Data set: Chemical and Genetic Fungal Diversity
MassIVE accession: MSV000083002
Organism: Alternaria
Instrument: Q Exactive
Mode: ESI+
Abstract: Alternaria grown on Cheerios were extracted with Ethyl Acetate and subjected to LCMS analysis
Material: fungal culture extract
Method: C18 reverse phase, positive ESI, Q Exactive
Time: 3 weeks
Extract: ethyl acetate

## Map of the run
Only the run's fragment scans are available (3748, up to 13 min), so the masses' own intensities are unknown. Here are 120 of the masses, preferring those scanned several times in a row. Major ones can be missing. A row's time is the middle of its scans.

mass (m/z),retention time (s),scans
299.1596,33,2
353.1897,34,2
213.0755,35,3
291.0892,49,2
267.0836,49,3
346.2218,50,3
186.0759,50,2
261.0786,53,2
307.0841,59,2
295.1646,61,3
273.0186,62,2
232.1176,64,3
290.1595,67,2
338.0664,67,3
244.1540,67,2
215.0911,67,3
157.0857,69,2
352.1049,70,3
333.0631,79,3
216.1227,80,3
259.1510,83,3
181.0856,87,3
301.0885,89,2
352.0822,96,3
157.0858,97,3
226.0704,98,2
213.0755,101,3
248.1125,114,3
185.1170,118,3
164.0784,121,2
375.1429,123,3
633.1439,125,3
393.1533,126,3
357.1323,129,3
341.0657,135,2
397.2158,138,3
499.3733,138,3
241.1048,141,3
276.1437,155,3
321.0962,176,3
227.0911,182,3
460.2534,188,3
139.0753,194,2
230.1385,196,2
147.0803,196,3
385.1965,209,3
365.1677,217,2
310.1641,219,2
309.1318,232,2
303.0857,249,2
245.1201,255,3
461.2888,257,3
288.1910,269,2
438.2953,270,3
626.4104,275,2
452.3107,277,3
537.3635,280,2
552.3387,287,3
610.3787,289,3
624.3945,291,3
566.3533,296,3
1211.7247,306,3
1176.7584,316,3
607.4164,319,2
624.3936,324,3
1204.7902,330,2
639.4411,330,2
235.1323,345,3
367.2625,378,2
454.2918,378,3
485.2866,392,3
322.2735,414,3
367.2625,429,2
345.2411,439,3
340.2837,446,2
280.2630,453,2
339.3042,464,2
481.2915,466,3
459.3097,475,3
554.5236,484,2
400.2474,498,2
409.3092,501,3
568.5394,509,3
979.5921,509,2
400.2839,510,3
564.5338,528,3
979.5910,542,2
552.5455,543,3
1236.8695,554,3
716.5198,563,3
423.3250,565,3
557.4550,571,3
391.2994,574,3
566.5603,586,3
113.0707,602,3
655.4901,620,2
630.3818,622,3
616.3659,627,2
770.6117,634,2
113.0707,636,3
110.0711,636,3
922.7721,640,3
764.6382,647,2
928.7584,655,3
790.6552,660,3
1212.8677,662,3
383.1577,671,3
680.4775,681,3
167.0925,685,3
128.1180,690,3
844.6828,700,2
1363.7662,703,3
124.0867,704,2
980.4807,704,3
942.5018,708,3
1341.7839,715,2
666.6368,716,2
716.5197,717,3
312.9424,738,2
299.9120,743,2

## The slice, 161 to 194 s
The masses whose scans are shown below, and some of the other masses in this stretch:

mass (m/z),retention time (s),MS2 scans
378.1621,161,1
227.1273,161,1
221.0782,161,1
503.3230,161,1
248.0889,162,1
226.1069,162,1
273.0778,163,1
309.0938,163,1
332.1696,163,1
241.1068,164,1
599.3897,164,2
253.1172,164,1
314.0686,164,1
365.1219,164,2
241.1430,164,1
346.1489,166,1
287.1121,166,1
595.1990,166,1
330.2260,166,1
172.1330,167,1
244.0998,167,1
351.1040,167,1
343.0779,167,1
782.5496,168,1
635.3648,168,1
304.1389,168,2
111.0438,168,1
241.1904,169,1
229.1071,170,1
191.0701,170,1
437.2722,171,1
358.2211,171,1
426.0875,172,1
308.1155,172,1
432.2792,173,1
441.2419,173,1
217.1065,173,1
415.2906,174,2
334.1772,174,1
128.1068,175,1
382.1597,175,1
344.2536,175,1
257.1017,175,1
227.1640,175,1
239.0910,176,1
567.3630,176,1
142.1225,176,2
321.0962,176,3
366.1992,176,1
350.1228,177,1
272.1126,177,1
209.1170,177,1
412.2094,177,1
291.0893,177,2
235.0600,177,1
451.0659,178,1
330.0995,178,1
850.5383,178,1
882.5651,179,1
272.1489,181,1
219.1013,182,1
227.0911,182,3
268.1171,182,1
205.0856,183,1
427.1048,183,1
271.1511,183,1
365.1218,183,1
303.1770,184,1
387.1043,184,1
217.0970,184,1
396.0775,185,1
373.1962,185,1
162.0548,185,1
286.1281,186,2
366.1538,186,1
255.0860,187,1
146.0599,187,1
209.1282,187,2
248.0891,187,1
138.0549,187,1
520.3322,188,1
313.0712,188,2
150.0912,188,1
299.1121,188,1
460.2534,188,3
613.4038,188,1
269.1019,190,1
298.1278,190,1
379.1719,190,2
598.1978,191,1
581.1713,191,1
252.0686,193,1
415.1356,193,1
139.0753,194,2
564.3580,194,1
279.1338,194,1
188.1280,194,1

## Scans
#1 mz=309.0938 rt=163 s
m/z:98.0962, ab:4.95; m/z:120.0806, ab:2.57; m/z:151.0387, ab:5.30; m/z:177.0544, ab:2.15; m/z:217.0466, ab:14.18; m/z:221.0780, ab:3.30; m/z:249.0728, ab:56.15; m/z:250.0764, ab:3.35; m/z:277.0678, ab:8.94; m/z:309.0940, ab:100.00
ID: C13H18NaO7+; most likely C13H18O7 as [M+Na]+. No structure assigned.
Annotated peaks:
151.0387 = C8H7O3+
217.0466 = C10H10NaO4+
221.0780 = C10H14NaO4+
249.0728 = C11H14NaO5+
277.0678 = C12H14NaO6+
309.0940 = C13H18NaO7+ precursor

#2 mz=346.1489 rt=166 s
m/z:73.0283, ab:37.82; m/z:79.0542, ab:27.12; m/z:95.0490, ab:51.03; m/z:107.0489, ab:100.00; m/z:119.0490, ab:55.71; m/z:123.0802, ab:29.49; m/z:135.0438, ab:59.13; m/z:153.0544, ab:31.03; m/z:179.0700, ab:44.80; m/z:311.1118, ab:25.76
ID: Ion formula C15H24NO8+; adduct and structure open.
Annotated peaks:
73.0283 = C3H5O2+
79.0542 = C6H7+
95.0490 = C6H7O+
107.0489 = C7H7O+
119.0490 = C8H7O+
123.0802 = C8H11O+
135.0438 = C8H7O2+
153.0544 = C8H9O3+
179.0700 = C10H11O3+
311.1118 = C15H19O7+

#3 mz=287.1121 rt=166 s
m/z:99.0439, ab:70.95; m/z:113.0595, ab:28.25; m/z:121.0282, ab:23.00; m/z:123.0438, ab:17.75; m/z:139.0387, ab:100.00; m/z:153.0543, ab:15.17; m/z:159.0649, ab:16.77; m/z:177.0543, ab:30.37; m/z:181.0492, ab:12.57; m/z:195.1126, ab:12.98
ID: Comes out with scan 1, and together they fit one molecule, C13H18O7, as [M+Na]+ there and [M+H]+ here. The ion is then C13H19O7+.
Annotated peaks:
99.0439 = C5H7O2+
113.0595 = C6H9O2+
121.0282 = C7H5O2+
123.0438 = C7H7O2+
139.0387 = C7H7O3+
153.0543 = C8H9O3+
159.0649 = C7H11O4+
177.0543 = C10H9O3+
181.0492 = C9H9O4+

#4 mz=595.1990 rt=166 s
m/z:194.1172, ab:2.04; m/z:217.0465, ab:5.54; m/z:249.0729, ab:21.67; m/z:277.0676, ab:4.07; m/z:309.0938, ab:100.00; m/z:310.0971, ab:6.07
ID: Appears at about the same time as scan 1, and the two masses fit one molecule, C13H18O7, as [M+Na]+ there and [2M+Na]+ here. The ion is then C26H36NaO14+.
Annotated peaks:
217.0465 = C10H10NaO4+
249.0729 = C11H14NaO5+
277.0676 = C12H14NaO6+
309.0938 = C13H18NaO7+

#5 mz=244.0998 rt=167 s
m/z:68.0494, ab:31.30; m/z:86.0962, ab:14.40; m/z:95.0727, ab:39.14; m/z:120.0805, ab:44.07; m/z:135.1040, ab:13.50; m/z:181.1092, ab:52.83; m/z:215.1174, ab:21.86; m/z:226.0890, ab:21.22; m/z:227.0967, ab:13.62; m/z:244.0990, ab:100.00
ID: Candidate ion formulas, none certain: C11H18NO3S+ 0.89. The first would be C11H17NO3S as [M+H]+. Under C11H18NO3S+: peaks explained: 226.0890 C11H16NO2S+, 120.0805 C8H10N+, 86.0962 C5H12N+, 68.0494 C4H6N+. Neutral losses: H2O to 226.0890.

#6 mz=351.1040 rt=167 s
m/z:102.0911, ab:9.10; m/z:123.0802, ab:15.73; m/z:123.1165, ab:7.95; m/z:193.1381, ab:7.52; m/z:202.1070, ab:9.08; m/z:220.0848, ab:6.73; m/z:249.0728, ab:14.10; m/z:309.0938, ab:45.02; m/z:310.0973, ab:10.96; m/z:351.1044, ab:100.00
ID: C15H20NaO8+; most likely C15H20O8 as [M+Na]+. No structure assigned. A better scan would help confirm this.
Annotated peaks:
123.0802 = C8H11O+
123.1165 = C9H15+
249.0728 = C11H14NaO5+
309.0938 = C13H18NaO7+
351.1044 = C15H20NaO8+ precursor

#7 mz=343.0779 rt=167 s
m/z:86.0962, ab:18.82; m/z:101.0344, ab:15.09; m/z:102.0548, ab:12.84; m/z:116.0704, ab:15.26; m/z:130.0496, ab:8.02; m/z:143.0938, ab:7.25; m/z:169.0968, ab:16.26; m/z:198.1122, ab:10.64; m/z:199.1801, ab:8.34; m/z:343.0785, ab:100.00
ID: Candidate ion formulas, none certain: C14H19N2O4S2+ 0.19. Low-mass fragments fit 169.0968 C8H13N2O2+, 130.0496 C5H8NO3+, 116.0704 C5H10NO2+, 102.0548 C4H8NO2+, 101.0344 C3H5N2O2+, 86.0962 C5H12N+. Possible markers: 86.0962 (leucine or isoleucine immonium).

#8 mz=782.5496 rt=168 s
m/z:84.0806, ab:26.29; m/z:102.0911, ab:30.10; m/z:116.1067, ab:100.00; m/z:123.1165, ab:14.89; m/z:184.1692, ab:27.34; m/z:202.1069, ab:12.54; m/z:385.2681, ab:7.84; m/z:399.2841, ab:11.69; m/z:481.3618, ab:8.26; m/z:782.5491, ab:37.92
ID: Low-mass fragments fit 123.1165 C9H15+, 116.1067 C6H14NO+, 102.0911 C5H12NO+, 84.0806 C5H10N+. Possible markers: 84.0806 (lysine or pipecolate immonium).

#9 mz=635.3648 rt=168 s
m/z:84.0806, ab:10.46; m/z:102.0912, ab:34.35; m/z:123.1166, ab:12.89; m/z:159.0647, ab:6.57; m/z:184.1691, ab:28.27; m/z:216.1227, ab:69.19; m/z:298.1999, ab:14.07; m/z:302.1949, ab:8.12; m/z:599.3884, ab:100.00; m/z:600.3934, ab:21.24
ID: Neutral losses: HCl to 599.3884. Low-mass fragments fit 159.0647 C7H11O4+, 123.1166 C9H15+, 102.0912 C5H12NO+, 84.0806 C5H10N+.

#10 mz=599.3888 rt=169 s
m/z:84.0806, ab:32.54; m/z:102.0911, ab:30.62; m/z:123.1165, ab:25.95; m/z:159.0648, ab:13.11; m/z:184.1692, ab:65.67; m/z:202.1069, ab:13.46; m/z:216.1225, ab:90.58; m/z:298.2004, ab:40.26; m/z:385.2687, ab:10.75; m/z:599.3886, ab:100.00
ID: Ion formula probably C31H55N2O9+.
Annotated peaks:
84.0806 = C5H10N+
102.0911 = C5H12NO+
123.1165 = C9H15+
159.0648 = C7H11O4+
184.1692 = C11H22NO+
202.1069 = C9H16NO4+
216.1225 = C10H18NO4+
298.2004 = C16H28NO4+
385.2687 = C20H37N2O5+
599.3886 = C31H55N2O9+ precursor

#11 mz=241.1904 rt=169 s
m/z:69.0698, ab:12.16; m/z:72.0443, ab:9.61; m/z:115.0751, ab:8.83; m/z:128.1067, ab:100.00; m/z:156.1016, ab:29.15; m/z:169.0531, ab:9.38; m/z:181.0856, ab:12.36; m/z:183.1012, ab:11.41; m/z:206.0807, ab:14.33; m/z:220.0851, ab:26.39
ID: C13H25N2O2+; most likely C13H24N2O2 as [M+H]+. No structure assigned. A better scan would help confirm this.
Annotated peaks:
69.0698 = C5H9+
72.0443 = C3H6NO+
115.0751 = C6H11O2+
128.1067 = C7H14NO+
156.1016 = C8H14NO2+

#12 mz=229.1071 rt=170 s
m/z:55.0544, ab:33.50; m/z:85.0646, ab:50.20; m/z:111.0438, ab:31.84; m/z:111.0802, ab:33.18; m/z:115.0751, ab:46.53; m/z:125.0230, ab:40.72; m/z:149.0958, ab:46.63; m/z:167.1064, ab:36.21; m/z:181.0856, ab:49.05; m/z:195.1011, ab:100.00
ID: Low-mass fragments fit 149.0958 C10H13O+, 125.0230 C6H5O3+, 115.0751 C6H11O2+, 111.0802 C7H11O+, 111.0438 C6H7O2+, 85.0646 C5H9O+, 55.0544 C4H7+.

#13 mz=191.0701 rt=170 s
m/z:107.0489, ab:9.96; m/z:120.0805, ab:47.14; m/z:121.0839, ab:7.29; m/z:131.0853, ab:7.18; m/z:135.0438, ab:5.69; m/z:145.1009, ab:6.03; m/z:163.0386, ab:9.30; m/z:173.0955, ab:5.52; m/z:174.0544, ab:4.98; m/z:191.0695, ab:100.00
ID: Neutral losses: C2H4 to 163.0386. Low-mass fragments fit 131.0853 C10H11+, 107.0489 C7H7O+.

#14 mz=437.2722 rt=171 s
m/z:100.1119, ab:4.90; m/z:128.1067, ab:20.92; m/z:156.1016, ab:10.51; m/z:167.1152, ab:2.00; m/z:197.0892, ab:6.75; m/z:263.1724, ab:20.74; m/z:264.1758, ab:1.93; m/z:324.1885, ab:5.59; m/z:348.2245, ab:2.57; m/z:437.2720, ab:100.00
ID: Ion formula probably C20H38N4NaO5+.
Annotated peaks:
100.1119 = C6H14N+
128.1067 = C7H14NO+
156.1016 = C8H14NO2+
167.1152 = C7H16N2NaO+
197.0892 = C7H14N2NaO3+
263.1724 = C13H24N2NaO2+
324.1885 = C14H27N3NaO4+
348.2245 = C17H31N3NaO3+
437.2720 = C20H38N4NaO5+ precursor

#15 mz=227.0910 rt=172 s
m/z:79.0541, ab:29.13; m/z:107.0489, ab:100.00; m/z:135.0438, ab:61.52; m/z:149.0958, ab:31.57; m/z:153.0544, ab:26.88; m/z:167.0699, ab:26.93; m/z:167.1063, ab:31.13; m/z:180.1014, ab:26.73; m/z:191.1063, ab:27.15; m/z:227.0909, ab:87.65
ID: Neutral losses: C2H4O2 to 167.0699. Low-mass fragments fit 153.0544 C8H9O3+, 149.0958 C10H13O+, 107.0489 C7H7O+, 79.0541 C6H7+.

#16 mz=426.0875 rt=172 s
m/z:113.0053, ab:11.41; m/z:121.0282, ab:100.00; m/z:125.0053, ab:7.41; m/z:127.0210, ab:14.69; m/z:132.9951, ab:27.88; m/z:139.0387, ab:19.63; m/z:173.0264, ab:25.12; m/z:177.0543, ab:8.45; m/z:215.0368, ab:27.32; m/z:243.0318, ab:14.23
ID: C15H24NO9S2+; most likely C15H20O9S2 as [M+NH4]+. No structure assigned.
Annotated peaks:
113.0053 = C5H5OS+
121.0282 = C7H5O2+
125.0053 = C6H5OS+
127.0210 = C6H7OS+
132.9951 = C4H5O3S+
139.0387 = C7H7O3+
173.0264 = C7H9O3S+
177.0543 = C10H9O3+
215.0368 = C9H11O4S+
243.0318 = C10H11O5S+

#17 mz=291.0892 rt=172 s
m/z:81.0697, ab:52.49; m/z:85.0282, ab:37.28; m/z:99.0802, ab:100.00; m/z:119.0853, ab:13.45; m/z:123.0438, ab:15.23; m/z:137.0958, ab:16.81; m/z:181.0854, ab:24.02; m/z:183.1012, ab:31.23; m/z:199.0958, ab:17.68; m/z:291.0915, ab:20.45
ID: C12H19O6S+; most likely C12H18O6S as [M+H]+. No structure assigned. A better scan would help confirm this.
Annotated peaks:
81.0697 = C6H9+
85.0282 = C4H5O2+
99.0802 = C6H11O+
119.0853 = C9H11+
123.0438 = C7H7O2+
137.0958 = C9H13O+
181.0854 = C10H13O3+
183.1012 = C10H15O3+
199.0958 = C10H15O4+
291.0915 = C12H19O6S+ precursor

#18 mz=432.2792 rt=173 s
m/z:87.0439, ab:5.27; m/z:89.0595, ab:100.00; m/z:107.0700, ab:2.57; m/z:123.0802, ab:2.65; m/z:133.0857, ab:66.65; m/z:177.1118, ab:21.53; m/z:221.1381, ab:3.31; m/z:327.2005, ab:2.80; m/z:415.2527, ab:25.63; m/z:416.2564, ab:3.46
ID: Likely Nonaethylene glycol, OCCOCCOCCOCCOCCOCCOCCOCCOCCO (C18H38O10, [M+NH4]+).
Structure candidates for C18H38O10 [M+NH4]+, most likely first:
Nonaethylene glycol, OCCOCCOCCOCCOCCOCCOCCOCCOCCO, p=0.87
not listed, p=0.13
Annotated peaks:
87.0439 = C4H7O2+
89.0595 = C4H9O2+
133.0857 = C6H13O3+
177.1118 = C8H17O4+
415.2527 = C18H39O10+

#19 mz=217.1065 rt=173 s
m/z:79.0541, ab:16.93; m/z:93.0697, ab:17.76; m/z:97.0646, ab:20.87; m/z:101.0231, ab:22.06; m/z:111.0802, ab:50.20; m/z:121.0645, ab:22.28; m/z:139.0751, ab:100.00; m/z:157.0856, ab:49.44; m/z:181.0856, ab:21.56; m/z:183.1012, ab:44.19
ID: Ion formula C10H17O5+; adduct and structure open.
Annotated peaks:
79.0541 = C6H7+
93.0697 = C7H9+
97.0646 = C6H9O+
101.0231 = C4H5O3+
111.0802 = C7H11O+
121.0645 = C8H9O+
139.0751 = C8H11O2+
157.0856 = C8H13O3+
181.0856 = C10H13O3+

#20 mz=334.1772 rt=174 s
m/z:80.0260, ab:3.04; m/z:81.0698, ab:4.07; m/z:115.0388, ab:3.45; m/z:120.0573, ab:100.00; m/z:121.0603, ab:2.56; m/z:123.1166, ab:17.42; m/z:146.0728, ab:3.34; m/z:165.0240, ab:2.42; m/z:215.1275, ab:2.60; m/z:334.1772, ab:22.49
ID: C16H29ClNO4+; most likely C16H28ClNO4 as [M+H]+. No structure assigned.
Structure candidates for C16H28ClNO4 [M+H]+, most likely first:
CC1(C)CC(OC(=O)CCCC(=O)O)CC(C)(C)N1CCCl (in silico), p=0.14
not listed, p=0.86
Annotated peaks:
81.0698 = C6H9+
120.0573 = C5H11ClN+
123.1166 = C9H15+
334.1772 = C16H29ClNO4+ precursor

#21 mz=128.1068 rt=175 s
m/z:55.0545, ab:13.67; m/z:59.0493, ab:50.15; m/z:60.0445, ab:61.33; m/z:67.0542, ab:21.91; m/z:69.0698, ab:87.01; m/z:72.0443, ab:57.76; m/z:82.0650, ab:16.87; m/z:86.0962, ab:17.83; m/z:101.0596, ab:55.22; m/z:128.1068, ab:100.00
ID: Ion formula C7H14NO+; adduct and structure open.
Annotated peaks:
55.0545 = C4H7+
59.0493 = C3H7O+
60.0445 = C2H6NO+
67.0542 = C5H7+
69.0698 = C5H9+
72.0443 = C3H6NO+
82.0650 = C5H8N+
86.0962 = C5H12N+
128.1068 = C7H14NO+ precursor

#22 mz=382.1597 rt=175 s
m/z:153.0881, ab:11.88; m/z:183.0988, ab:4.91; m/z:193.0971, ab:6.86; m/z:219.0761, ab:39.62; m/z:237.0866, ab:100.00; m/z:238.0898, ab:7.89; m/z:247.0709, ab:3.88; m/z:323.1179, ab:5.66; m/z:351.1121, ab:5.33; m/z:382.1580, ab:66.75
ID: Ion formula probably C17H24N3O7+.
Annotated peaks:
193.0971 = C10H13N2O2+
219.0761 = C11H11N2O3+
237.0866 = C11H13N2O4+
382.1580 = C17H24N3O7+ precursor

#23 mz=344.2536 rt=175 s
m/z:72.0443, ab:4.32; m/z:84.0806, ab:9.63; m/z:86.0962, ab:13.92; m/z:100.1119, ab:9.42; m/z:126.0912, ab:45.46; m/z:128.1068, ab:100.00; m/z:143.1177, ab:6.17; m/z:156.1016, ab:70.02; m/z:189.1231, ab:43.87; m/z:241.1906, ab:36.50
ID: Ion formula probably C17H34N3O4+.
Annotated peaks:
72.0443 = C3H6NO+
84.0806 = C5H10N+
86.0962 = C5H12N+
100.1119 = C6H14N+
126.0912 = C7H12NO+
128.1068 = C7H14NO+
143.1177 = C7H15N2O+
156.1016 = C8H14NO2+
189.1231 = C8H17N2O3+
241.1906 = C13H25N2O2+

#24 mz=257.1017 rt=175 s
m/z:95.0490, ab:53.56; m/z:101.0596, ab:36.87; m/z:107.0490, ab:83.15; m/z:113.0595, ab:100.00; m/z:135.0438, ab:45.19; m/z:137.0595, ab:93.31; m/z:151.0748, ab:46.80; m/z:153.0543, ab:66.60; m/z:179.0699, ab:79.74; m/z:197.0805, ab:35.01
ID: C12H17O6+; most likely C12H16O6 as [M+H]+. No structure assigned.
Annotated peaks:
95.0490 = C6H7O+
101.0596 = C5H9O2+
107.0490 = C7H7O+
113.0595 = C6H9O2+
135.0438 = C8H7O2+
137.0595 = C8H9O2+
151.0748 = C9H11O2+
153.0543 = C8H9O3+
179.0699 = C10H11O3+
197.0805 = C10H13O4+

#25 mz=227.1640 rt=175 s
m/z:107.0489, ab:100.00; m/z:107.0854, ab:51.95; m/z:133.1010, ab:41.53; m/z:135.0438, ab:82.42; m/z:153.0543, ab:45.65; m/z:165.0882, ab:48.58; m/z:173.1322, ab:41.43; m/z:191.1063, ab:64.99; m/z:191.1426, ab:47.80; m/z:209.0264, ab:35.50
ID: Neutral losses: 2 H2O to 191.1426, 3 H2O to 173.1322. Low-mass fragments fit 107.0854 C8H11+.

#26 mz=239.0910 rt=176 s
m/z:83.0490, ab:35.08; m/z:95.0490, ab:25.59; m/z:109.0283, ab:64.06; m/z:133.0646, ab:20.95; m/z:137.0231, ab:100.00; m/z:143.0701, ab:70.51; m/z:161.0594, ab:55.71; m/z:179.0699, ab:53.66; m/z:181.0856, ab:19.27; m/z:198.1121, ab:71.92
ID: C12H15O5+; most likely C12H14O5 as [M+H]+. No structure assigned.
Annotated peaks:
83.0490 = C5H7O+
95.0490 = C6H7O+
109.0283 = C6H5O2+
133.0646 = C9H9O+
137.0231 = C7H5O3+
143.0701 = C7H11O3+
161.0594 = C10H9O2+
179.0699 = C10H11O3+
181.0856 = C10H13O3+

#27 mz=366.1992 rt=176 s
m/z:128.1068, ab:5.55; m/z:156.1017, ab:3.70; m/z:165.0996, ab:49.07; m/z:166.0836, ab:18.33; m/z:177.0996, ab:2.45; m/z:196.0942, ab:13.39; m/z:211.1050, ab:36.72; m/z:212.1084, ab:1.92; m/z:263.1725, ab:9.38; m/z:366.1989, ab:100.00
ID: C16H29N3NaO5+; most likely C16H29N3O5 as [M+Na]+. No structure assigned.
Annotated peaks:
128.1068 = C7H14NO+
156.1017 = C8H14NO2+
165.0996 = C7H14N2NaO+
166.0836 = C7H13NNaO2+
177.0996 = C8H14N2NaO+
196.0942 = C8H15NNaO3+
211.1050 = C8H16N2NaO3+
263.1725 = C13H24N2NaO2+
366.1989 = C16H29N3NaO5+ precursor

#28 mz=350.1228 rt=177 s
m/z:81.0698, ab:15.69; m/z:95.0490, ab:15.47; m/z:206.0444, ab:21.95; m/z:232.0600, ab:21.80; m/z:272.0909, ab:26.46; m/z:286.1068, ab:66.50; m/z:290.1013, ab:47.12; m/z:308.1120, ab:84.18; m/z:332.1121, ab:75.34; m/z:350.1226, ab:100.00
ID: C17H20NO7+; most likely C17H19NO7 as [M+H]+. No structure assigned.
Annotated peaks:
81.0698 = C6H9+
95.0490 = C6H7O+
206.0444 = C10H8NO4+
232.0600 = C12H10NO4+
272.0909 = C15H14NO4+
286.1068 = C16H16NO4+
290.1013 = C15H16NO5+
308.1120 = C15H18NO6+
332.1121 = C17H18NO6+
350.1226 = C17H20NO7+ precursor

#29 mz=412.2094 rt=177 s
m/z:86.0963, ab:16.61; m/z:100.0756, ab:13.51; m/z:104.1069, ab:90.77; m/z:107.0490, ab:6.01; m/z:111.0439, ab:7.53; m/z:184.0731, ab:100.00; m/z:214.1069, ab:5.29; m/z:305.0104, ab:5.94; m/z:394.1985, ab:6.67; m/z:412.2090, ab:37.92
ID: Tentatively the lipid LPC 9:1;O (C17H34NO8P, [M+H]+).
Annotated peaks:
86.0963 = C5H12N+
100.0756 = C5H10NO+
104.1069 = C5H14NO+
107.0490 = C7H7O+
111.0439 = C6H7O2+
184.0731 = C5H15NO4P+
214.1069 = C10H16NO4+
394.1985 = C17H33NO7P+
412.2090 = C17H35NO8P+ precursor

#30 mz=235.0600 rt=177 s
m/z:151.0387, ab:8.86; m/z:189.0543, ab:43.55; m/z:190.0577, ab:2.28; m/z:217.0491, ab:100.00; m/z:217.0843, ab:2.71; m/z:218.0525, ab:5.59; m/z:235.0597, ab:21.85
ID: C12H11O5+; most likely C12H10O5 as [M+H]+. No structure assigned.
Structure candidates for C12H10O5 [M+H]+, most likely first:
Cc1cc(=O)c2c(CC(=O)O)cc(O)cc2o1, p=0.12
Anhydrobrazilic Acid, COc1ccc2c(=O)c(CC(=O)O)coc2c1, p=0.08
6-acetyl-5,7-dihydroxy-2-methylchromen-4-one, CC(=O)c1c(O)cc2oc(C)cc(=O)c2c1O, p=0.04
not listed, p=0.76
Annotated peaks:
151.0387 = C8H7O3+
189.0543 = C11H9O3+
217.0491 = C12H9O4+
235.0597 = C12H11O5+ precursor

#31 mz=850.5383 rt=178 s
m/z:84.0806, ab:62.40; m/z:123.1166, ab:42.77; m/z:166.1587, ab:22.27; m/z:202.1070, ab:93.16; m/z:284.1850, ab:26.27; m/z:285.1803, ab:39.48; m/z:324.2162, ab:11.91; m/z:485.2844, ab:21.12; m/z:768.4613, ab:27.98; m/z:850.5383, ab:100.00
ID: Low-mass fragments fit 166.1587 C11H20N+, 123.1166 C9H15+, 84.0806 C5H10N+. Possible markers: 84.0806 (lysine or pipecolate immonium).

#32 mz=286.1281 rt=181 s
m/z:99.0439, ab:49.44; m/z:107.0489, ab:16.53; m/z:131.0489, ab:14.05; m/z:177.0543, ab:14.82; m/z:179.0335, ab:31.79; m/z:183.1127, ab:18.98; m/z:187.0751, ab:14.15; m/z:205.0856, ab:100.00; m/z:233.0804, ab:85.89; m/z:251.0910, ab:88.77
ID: C13H20NO6+; most likely C13H16O6 as [M+NH4]+. No structure assigned.
Annotated peaks:
99.0439 = C5H7O2+
107.0489 = C7H7O+
131.0489 = C9H7O+
177.0543 = C10H9O3+
187.0751 = C12H11O2+
205.0856 = C12H13O3+
233.0804 = C13H13O4+
251.0910 = C13H15O5+

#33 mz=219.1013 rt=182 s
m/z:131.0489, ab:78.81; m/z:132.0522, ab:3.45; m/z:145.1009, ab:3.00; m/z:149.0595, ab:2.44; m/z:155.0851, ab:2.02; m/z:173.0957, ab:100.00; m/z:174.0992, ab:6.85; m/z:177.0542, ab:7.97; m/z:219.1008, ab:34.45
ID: Ion formula C13H15O3+; adduct and structure open.
Annotated peaks:
131.0489 = C9H7O+
173.0957 = C12H13O+
177.0542 = C10H9O3+
219.1008 = C13H15O3+ precursor

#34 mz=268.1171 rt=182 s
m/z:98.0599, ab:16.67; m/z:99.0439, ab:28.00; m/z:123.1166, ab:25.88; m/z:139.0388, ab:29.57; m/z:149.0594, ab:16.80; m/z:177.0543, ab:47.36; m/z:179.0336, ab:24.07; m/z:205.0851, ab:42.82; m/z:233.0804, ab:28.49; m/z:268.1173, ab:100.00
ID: Ion formula probably C13H18NO5+.
Annotated peaks:
98.0599 = C5H8NO+
99.0439 = C5H7O2+
123.1166 = C9H15+
139.0388 = C7H7O3+
149.0594 = C9H9O2+
177.0543 = C10H9O3+
179.0336 = C9H7O4+
205.0851 = C12H13O3+
233.0804 = C13H13O4+
268.1173 = C13H18NO5+ precursor

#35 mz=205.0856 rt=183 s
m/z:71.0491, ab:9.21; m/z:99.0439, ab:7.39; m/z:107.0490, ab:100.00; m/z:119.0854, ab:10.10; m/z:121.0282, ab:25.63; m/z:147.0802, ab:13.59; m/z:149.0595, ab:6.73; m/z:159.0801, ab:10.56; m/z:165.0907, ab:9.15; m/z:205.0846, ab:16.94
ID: Ion formula C12H13O3+; adduct and structure open.
Annotated peaks:
71.0491 = C4H7O+
99.0439 = C5H7O2+
107.0490 = C7H7O+
119.0854 = C9H11+
121.0282 = C7H5O2+
147.0802 = C10H11O+
149.0595 = C9H9O2+
159.0801 = C11H11O+
205.0846 = C12H13O3+ precursor

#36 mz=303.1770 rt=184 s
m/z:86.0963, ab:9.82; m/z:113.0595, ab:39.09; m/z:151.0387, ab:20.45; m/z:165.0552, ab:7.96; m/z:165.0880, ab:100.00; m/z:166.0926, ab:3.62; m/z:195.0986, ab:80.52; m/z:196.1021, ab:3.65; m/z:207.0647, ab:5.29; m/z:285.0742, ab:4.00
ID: [M]+ of C11H23N6O4; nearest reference COCN(COC)c1nc(N)nc(N(COC)COC)[nH+]1, or a close isomer.
Annotated peaks:
165.0880 = C6H9N6+

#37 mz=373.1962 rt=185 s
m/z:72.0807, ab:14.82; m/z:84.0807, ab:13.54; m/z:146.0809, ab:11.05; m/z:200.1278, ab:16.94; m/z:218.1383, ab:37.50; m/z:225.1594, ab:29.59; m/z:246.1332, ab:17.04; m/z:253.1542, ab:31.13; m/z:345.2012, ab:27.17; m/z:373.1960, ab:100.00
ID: C17H29N2O7+; most likely C17H28N2O7 as [M+H]+. No structure assigned.
Annotated peaks:
72.0807 = C4H10N+
84.0807 = C5H10N+
146.0809 = C6H12NO3+
200.1278 = C10H18NO3+
218.1383 = C10H20NO4+
225.1594 = C12H21N2O2+
246.1332 = C11H20NO5+
253.1542 = C13H21N2O3+
345.2012 = C16H29N2O6+
373.1960 = C17H29N2O7+ precursor

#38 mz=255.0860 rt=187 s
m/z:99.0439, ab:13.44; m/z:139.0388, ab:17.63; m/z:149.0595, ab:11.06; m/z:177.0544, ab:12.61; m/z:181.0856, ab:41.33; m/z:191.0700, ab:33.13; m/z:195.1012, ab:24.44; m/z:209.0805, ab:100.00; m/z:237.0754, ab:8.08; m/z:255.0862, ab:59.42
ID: C12H15O6+; most likely C12H14O6 as [M+H]+. No structure assigned.
Annotated peaks:
99.0439 = C5H7O2+
139.0388 = C7H7O3+
149.0595 = C9H9O2+
177.0544 = C10H9O3+
181.0856 = C10H13O3+
191.0700 = C11H11O3+
209.0805 = C11H13O4+
237.0754 = C12H13O5+
255.0862 = C12H15O6+ precursor

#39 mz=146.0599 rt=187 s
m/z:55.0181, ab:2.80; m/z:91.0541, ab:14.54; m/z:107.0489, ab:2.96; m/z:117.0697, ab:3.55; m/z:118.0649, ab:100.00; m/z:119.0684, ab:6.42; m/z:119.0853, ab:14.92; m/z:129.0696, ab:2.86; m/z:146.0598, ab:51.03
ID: Ion formula C9H8NO+; adduct and structure open.
Annotated peaks:
91.0541 = C7H7+
118.0649 = C8H8N+
146.0598 = C9H8NO+ precursor

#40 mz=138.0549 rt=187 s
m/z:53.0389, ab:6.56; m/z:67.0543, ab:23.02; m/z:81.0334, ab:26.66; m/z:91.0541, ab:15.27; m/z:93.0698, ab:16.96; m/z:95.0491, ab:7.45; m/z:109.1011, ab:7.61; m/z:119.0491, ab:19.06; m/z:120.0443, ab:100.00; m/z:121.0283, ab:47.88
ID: Ion formula C7H8NO2+; adduct and structure open.
Annotated peaks:
53.0389 = C4H5+
67.0543 = C5H7+
81.0334 = C5H5O+
95.0491 = C6H7O+
120.0443 = C7H6NO+
121.0283 = C7H5O2+

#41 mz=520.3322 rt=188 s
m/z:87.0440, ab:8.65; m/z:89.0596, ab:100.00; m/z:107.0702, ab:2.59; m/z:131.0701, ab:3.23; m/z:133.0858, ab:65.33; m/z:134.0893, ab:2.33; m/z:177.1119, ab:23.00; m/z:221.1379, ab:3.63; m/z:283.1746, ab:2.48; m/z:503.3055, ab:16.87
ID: [M+NH4]+ of undecaethylene glycol (C22H46O12); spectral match. O(CCOCCOCCOCCO)CCOCCOCCOCCOCCOCCOCCO.
Annotated peaks:
87.0440 = C4H7O2+
89.0596 = C4H9O2+
131.0701 = C6H11O3+
133.0858 = C6H13O3+
177.1119 = C8H17O4+
221.1379 = C10H21O5+
503.3055 = C22H47O12+

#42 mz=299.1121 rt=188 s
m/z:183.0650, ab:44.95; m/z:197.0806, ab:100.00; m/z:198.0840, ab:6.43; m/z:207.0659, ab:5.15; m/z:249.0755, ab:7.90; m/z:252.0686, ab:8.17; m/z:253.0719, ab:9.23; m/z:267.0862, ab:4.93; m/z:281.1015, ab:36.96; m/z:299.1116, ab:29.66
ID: C14H19O7+; most likely C14H18O7 as [M+H]+. No structure assigned.
Structure candidates for C14H18O7 [M+H]+, most likely first:
COc1cc(C(C)(O)C(O)C(C)=CC(=O)O)oc(=O)c1C (in silico), p=0.10
not listed, p=0.90
Annotated peaks:
183.0650 = C9H11O4+
197.0806 = C10H13O4+
249.0755 = C13H13O5+
267.0862 = C13H15O6+
281.1015 = C14H17O6+
299.1116 = C14H19O7+ precursor

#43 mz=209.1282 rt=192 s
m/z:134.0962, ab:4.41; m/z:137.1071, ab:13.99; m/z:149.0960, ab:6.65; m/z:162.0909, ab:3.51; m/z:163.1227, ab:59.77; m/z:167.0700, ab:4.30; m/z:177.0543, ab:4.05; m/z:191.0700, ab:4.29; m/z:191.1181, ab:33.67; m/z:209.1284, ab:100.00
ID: Ion formula C11H17N2O2+; adduct and structure open.
Annotated peaks:
134.0962 = C9H12N+
137.1071 = C8H13N2+
149.0960 = C10H13O+
162.0909 = C10H12NO+
163.1227 = C10H15N2+
191.1181 = C11H15N2O+
209.1284 = C11H17N2O2+ precursor

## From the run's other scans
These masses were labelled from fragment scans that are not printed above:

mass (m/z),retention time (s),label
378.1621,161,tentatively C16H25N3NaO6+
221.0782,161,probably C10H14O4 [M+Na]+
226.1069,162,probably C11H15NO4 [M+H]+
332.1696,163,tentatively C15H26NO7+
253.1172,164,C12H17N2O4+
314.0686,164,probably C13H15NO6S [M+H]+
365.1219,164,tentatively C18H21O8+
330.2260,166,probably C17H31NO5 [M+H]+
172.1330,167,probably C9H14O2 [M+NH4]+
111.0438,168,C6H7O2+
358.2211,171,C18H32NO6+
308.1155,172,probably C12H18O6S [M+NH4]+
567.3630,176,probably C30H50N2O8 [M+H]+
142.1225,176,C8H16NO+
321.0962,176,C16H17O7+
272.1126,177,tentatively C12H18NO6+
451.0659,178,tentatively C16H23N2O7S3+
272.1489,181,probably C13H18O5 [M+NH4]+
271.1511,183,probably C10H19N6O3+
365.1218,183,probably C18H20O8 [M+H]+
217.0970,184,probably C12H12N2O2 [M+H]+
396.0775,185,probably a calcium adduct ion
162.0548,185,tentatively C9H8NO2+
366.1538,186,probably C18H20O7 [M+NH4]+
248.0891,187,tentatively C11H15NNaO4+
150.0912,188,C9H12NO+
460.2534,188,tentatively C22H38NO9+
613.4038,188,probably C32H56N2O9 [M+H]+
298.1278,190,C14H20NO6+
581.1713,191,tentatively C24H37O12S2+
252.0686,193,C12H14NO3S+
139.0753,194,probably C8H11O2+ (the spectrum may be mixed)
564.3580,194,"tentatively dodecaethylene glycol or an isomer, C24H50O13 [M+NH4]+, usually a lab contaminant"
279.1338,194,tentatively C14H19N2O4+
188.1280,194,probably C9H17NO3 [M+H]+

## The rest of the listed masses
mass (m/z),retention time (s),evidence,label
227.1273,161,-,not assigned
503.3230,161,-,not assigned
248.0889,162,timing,probably [M+Na]+ of the molecule that gives 226.1069 (C11H15NO4)
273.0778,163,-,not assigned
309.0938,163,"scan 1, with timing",probably [M+Na]+ of the molecule that gives 287.1121 (C13H18O7)
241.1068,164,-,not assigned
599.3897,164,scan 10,tentatively C31H55N2O9+
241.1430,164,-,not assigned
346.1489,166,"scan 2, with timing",probably [M+NH4]+ of the molecule that gives 351.1040 (C15H20O8)
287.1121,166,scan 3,probably C13H18O7 [M+H]+
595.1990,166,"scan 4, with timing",probably [2M+Na]+ of the molecule that gives 287.1121 (C13H18O7)
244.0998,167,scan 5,not assigned
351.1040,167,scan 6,probably C15H20O8 [M+Na]+
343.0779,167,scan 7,not assigned
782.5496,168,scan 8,not assigned
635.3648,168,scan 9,not assigned
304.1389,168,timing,probably [M+NH4]+ of the molecule that gives 287.1121 (C13H18O7)
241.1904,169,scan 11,probably C13H24N2O2 [M+H]+
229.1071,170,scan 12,not assigned
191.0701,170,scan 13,not assigned
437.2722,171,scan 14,tentatively C20H38N4NaO5+
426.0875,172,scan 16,probably C15H20O9S2 [M+NH4]+
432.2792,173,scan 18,"likely Nonaethylene glycol, C18H38O10 [M+NH4]+, usually a lab contaminant"
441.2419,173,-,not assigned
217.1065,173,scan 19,C10H17O5+
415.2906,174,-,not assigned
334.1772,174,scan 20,probably C16H28ClNO4 [M+H]+
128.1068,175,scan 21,C7H14NO+
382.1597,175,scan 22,tentatively C17H24N3O7+
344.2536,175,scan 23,tentatively C17H34N3O4+
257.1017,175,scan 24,probably C12H16O6 [M+H]+
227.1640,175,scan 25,not assigned
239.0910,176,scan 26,probably C12H14O5 [M+H]+
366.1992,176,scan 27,probably C16H29N3O5 [M+Na]+
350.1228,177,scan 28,probably C17H19NO7 [M+H]+
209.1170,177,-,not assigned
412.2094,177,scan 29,"tentatively LPC 9:1;O, C17H34NO8P [M+H]+"
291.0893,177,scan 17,probably C12H18O6S [M+H]+
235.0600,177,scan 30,probably C12H10O5 [M+H]+
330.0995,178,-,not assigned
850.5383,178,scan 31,not assigned
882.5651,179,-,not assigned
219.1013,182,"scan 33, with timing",probably [M+H-2H2O]+ of the molecule that gives 272.1489 (C13H18O5)
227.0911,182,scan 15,not assigned
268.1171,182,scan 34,tentatively C13H18NO5+
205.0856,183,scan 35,C12H13O3+
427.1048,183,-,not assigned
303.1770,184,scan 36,"tentatively COCN(COC)c1nc(N)nc(N(COC)COC)[nH+]1 or an isomer, C11H23N6O4 [M]+, usually a lab contaminant"
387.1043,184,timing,probably [M+Na]+ of the molecule that gives 365.1218 (C18H20O8)
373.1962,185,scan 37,probably C17H28N2O7 [M+H]+
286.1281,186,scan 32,probably C13H16O6 [M+NH4]+
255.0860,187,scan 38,probably C12H14O6 [M+H]+
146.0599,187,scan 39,C9H8NO+
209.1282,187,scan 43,C11H17N2O2+
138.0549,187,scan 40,C7H8NO2+
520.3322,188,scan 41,"putatively undecaethylene glycol, C22H46O12 [M+NH4]+, usually a lab contaminant"
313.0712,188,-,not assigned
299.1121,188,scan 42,probably C14H18O7 [M+H]+
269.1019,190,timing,probably [M+H]+ of the molecule that gives 286.1281 (C13H16O6)
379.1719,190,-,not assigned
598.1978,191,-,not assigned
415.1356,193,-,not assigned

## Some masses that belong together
- At 162 s, 2 masses probably come from one molecule, C11H15NO4: 226.1069 [M+H]+ and 248.0889 [M+Na]+.
- At 166 s, 4 masses probably come from one molecule, C13H18O7: 287.1121 [M+H]+, 309.0938 [M+Na]+, 304.1389 [M+NH4]+ and 595.1990 [2M+Na]+.
- At 167 s, 2 masses probably come from one molecule, C15H20O8: 351.1040 [M+Na]+ and 346.1489 [M+NH4]+.
- At 181 s, 2 masses probably come from one molecule, C13H18O5: 272.1489 [M+NH4]+ and 219.1013 [M+H-2H2O]+.
- At 183 s, 2 masses probably come from one molecule, C18H20O8: 365.1218 [M+H]+ and 387.1043 [M+Na]+.
- At 186 s, 2 masses probably come from one molecule, C13H16O6: 286.1281 [M+NH4]+ and 269.1019 [M+H]+.